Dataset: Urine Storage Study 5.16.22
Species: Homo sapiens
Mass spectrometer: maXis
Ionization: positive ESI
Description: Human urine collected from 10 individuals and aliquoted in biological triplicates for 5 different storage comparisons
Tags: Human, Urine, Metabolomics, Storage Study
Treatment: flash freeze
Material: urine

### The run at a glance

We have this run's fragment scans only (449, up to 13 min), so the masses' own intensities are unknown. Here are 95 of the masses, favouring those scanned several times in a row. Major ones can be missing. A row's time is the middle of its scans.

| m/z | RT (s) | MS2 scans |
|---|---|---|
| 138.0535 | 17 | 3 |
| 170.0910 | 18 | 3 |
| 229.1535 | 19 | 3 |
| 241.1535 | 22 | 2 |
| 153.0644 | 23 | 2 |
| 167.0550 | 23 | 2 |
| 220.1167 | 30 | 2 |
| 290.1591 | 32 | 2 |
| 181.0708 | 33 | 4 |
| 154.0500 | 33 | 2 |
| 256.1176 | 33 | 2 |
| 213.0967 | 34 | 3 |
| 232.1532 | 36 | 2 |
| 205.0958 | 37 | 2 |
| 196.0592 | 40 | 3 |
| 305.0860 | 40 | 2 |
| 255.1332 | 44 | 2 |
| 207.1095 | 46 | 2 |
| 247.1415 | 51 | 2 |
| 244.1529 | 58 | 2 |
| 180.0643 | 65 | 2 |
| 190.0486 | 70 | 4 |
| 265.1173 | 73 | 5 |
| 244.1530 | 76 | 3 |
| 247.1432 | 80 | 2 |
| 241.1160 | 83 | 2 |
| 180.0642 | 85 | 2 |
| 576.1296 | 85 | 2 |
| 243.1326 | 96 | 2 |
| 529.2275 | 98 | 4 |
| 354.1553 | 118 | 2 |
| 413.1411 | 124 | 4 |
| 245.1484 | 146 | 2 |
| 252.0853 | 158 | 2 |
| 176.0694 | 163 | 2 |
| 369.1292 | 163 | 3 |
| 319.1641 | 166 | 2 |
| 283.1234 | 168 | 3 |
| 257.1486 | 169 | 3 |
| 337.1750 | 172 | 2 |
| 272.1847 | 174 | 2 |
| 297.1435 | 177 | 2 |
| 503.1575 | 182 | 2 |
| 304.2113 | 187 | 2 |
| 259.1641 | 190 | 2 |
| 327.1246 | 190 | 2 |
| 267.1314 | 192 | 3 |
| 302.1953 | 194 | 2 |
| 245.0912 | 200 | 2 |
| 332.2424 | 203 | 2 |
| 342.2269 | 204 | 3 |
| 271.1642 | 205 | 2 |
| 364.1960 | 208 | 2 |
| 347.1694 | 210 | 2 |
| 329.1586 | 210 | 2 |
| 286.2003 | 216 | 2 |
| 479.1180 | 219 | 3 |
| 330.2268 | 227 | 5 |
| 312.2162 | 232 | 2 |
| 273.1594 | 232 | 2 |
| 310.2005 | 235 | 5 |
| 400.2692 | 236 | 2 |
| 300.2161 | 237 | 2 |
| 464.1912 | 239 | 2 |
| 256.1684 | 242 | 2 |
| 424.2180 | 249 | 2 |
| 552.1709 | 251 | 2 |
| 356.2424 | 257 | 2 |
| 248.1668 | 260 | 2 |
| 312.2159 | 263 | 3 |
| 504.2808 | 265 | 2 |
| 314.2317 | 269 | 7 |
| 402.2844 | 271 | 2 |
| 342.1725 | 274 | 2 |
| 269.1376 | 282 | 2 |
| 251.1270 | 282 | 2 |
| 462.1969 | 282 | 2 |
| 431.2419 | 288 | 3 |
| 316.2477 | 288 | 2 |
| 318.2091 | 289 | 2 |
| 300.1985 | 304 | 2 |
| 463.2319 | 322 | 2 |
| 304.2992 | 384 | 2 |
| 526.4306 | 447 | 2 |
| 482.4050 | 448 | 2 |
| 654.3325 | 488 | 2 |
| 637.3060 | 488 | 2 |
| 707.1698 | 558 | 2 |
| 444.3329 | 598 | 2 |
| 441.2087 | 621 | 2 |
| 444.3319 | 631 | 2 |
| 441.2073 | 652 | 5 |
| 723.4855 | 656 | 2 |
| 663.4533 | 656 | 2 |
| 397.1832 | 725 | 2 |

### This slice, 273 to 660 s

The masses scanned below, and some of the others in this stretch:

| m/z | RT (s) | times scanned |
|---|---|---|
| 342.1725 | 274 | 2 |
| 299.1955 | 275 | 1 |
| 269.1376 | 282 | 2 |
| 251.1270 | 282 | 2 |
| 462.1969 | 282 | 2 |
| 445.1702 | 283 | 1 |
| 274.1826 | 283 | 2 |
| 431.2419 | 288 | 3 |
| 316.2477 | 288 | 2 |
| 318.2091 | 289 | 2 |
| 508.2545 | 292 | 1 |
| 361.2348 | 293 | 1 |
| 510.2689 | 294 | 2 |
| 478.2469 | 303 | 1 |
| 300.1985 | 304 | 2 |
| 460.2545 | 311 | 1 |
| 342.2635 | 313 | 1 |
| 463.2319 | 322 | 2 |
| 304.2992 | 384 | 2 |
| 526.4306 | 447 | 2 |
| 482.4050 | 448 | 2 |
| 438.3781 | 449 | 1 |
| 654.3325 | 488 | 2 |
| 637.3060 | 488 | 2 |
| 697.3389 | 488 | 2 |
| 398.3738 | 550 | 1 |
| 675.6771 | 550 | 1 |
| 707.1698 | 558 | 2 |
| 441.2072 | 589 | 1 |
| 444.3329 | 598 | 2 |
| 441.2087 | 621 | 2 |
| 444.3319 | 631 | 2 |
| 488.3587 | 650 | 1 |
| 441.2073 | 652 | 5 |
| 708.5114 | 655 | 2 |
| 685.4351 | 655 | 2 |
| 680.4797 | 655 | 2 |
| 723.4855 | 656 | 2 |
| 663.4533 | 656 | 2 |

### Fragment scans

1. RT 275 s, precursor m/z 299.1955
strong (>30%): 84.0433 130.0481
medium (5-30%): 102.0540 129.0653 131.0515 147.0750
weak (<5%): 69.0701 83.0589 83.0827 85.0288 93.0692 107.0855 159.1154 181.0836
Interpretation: Ion C15H27N2O4+, likely [M+H]+ of C15H26N2O4; structure open.
Fragment ions: 147.0750: C5H11N2O3+; 130.0481: C5H8NO3+; 129.0653: C5H9N2O2+; 102.0540: C4H8NO2+; 84.0433: C4H6NO+

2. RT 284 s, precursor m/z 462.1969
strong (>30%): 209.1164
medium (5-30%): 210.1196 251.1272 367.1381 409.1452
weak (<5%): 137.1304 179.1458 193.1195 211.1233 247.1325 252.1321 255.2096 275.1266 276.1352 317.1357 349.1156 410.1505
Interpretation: Tentative composition C20H32NO11+. This ion alone may not settle the call.

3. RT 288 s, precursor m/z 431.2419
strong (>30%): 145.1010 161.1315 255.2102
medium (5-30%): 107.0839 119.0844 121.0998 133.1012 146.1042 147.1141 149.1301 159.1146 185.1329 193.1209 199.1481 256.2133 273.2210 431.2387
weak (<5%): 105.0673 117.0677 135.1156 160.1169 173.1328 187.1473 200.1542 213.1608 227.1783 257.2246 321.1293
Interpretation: The ion is C25H35O6+. A better scan would help confirm this.

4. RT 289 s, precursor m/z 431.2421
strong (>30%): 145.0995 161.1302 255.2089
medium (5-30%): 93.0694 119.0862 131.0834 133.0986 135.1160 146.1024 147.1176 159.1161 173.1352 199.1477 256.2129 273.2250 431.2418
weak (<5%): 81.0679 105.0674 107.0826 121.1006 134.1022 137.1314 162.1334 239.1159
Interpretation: Likely Androsterone glucuronide, CC12CCC3C(CCC4CC(OC5OC(C(=O)O)C(O)C(O)C5O)CCC43C)C1CCC2=O or a close isomer (C25H38O8, [M+H-2H2O]+).
Fragment ions: 431.2418: precursor; 255.2089: C19H27+; 161.1302: C12H17+; 159.1161: C12H15+; 145.0995: C11H13+; 135.1160: C10H15+; 131.0834: C10H11+; 121.1006: C9H13+; 93.0694: C7H9+

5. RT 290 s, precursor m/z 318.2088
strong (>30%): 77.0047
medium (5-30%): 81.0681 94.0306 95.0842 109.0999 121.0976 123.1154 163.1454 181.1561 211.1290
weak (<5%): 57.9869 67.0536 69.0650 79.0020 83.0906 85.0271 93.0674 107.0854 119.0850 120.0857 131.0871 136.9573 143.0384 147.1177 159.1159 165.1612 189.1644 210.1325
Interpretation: Ion C16H32NO3S+, likely [M+H]+ of C16H31NO3S; structure open.
Fragment ions: 181.1561: C12H21O+; 123.1154: C9H15+; 109.0999: C8H13+; 107.0854: C8H11+; 95.0842: C7H11+; 94.0306: C2H8NOS+; 81.0681: C6H9+; 77.0047: C2H5OS+

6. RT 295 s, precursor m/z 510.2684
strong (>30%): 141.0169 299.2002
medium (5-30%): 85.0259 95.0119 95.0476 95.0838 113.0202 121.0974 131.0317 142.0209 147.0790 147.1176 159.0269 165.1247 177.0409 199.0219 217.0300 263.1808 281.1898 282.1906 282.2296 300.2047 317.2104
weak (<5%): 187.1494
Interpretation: Ion C26H40NO9+, likely [M+NH4]+ of C26H36O9; structure open.
Fragment ions: 199.0219: C8H7O6+; 177.0409: C9H7NO3+•; 165.1247: C11H17O+; 159.0269: C6H7O5+; 147.0790: C10H11O+; 141.0169: C6H5O4+; 131.0317: C5H7O4+; 95.0838: C7H11+; 95.0476: C6H7O+; 95.0119: C5H3O2+

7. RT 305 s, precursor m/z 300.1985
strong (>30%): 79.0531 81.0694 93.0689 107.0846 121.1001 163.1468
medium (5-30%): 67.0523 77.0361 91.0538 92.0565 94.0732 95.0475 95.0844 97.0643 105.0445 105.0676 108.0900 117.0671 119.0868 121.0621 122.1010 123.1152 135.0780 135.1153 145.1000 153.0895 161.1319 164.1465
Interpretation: Tentative composition C16H30NO2S+.
Fragment ions: 163.1468: C12H19+; 153.0895: C9H13O2+; 145.1000: C11H13+; 135.1153: C10H15+; 123.1152: C9H15+; 121.1001: C9H13+; 119.0868: C6H15S+; 107.0846: C8H11+; 97.0643: C6H9O+; 95.0844: C7H11+; 95.0475: C6H7O+; 93.0689: C7H9+; 91.0538: C7H7+; 81.0694: C6H9+; 79.0531: C6H7+

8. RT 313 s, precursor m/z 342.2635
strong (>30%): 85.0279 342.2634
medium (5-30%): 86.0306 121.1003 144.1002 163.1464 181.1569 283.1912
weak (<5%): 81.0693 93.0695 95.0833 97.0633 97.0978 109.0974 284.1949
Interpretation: The ion is C19H36NO4+.
Fragment ions: 342.2634: precursor; 181.1569: C12H21O+; 163.1464: C12H19+; 144.1002: C7H14NO2+; 121.1003: C9H13+; 85.0279: C4H5O2+

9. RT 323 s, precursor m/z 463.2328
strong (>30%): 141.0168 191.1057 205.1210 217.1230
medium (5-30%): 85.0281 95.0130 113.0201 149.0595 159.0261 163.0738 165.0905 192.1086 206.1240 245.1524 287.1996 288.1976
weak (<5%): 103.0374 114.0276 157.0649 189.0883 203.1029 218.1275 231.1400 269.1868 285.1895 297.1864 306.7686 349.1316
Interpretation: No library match. No formula scored well. Mass differences fit C6H8O6 to 287.1996. Low-mass fragments fit 85.0281 C4H5O2+.

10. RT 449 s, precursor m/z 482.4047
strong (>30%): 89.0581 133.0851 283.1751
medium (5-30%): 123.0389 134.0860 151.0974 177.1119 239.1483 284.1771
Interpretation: Ion C25H56NO7+, likely [M+NH4]+ of C25H52O7; structure open.
Chance of each structure for C25H52O7 [M+NH4]+: 0.27 CCCCCCCCCCCCCOCCOCCOCCOCCOCCOCCO; 0.08 CCCCCCCCCCCC(C)OCCOCCOCCOCCOCCOCCO (in silico); 0.65 none of these

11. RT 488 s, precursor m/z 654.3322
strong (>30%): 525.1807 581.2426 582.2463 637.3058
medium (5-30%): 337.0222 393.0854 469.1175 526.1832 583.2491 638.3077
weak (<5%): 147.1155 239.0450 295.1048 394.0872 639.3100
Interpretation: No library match. Tentative formulas, best first: C36H46F2N3O6+, score 0.10.

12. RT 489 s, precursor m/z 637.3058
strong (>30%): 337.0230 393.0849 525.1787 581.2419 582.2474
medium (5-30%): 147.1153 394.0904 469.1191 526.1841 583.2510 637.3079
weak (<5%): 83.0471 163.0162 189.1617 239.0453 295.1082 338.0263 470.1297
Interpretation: Tentative composition C33H51O8P2+.

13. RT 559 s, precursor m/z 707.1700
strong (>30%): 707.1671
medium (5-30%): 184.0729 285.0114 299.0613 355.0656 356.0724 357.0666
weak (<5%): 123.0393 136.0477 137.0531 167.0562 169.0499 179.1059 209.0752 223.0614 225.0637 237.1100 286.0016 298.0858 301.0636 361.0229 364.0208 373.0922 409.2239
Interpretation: Reads as siloxane background ion. A better scan would help confirm this.

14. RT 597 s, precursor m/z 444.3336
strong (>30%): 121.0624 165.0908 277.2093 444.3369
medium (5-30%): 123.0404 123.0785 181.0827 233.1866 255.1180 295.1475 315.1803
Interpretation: The ion is C24H46NO6+. A better scan would help confirm this.

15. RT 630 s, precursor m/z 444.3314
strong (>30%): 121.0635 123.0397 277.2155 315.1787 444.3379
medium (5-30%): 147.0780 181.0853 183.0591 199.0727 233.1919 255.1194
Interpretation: The ion is C24H46NO6+. A better scan would help confirm this.

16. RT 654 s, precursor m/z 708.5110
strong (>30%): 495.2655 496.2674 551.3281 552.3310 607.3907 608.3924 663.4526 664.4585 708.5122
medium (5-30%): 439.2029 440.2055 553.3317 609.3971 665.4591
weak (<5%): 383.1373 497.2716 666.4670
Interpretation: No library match. Tentative formulas, best first: C51H66NO+, score 0.10.

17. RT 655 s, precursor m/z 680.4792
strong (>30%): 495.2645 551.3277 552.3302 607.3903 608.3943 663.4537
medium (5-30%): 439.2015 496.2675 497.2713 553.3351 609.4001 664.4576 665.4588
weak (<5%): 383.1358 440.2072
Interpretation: Tentative composition C42H67NO4P+.

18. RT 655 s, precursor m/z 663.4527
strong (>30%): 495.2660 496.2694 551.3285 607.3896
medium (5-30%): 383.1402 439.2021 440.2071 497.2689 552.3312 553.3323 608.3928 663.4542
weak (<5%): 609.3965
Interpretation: Tentative composition C42H64O4P+. This ion alone may not settle the call.

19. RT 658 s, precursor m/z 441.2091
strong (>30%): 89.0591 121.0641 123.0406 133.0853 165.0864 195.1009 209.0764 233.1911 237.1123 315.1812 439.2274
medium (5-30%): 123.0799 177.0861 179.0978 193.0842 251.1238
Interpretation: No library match. No formula scored well. Low-mass fragments fit 133.0853 C6H13O3+, 123.0799 C8H11O+, 121.0641 C8H9O+, 89.0591 C4H9O2+. Commonly read as 133.0853 (polyethylene glycol unit), 89.0591 (polyethylene glycol unit), though other structures fit.

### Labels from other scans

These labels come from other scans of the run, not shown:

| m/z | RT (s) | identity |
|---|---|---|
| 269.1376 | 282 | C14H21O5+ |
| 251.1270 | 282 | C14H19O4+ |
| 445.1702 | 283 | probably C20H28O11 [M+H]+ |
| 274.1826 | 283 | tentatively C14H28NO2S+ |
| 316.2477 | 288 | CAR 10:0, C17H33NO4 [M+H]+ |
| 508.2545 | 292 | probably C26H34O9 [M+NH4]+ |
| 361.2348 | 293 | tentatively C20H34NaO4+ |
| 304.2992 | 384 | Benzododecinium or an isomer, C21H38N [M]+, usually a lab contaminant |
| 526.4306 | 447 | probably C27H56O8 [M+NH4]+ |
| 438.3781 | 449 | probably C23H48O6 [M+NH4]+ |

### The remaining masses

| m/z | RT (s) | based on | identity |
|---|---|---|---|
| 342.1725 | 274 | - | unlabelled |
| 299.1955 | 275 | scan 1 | probably C15H26N2O4 [M+H]+ |
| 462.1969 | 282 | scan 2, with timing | probably [M+NH4]+ of the molecule that gives 445.1702 (C20H28O11) |
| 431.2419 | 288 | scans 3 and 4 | likely Androsterone glucuronide or an isomer, C25H38O8 [M+H-2H2O]+ |
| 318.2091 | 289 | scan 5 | probably C16H31NO3S [M+H]+ |
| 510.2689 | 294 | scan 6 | probably C26H36O9 [M+NH4]+ |
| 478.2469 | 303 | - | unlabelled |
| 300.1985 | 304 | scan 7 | tentatively C16H30NO2S+ |
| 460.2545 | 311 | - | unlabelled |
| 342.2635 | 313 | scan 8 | C19H36NO4+ |
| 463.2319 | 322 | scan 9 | unlabelled |
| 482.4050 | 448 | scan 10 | probably C25H52O7 [M+NH4]+ |
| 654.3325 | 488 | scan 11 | unlabelled |
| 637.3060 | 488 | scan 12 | tentatively C33H51O8P2+ |
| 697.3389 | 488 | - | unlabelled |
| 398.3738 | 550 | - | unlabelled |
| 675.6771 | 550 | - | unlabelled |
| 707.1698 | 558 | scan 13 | probably a siloxane background ion |
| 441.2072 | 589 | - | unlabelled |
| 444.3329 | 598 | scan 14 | probably C24H46NO6+ |
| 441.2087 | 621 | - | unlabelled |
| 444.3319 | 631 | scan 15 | probably C24H46NO6+ |
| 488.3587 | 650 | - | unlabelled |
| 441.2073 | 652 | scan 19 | unlabelled |
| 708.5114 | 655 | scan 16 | unlabelled |
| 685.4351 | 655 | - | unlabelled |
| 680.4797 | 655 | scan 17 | tentatively C42H67NO4P+ |
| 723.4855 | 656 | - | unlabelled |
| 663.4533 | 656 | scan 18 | tentatively C42H64O4P+ |

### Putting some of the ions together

- At 283 s, 2 masses probably come from one molecule, C20H28O11: 445.1702 [M+H]+ and 462.1969 [M+NH4]+.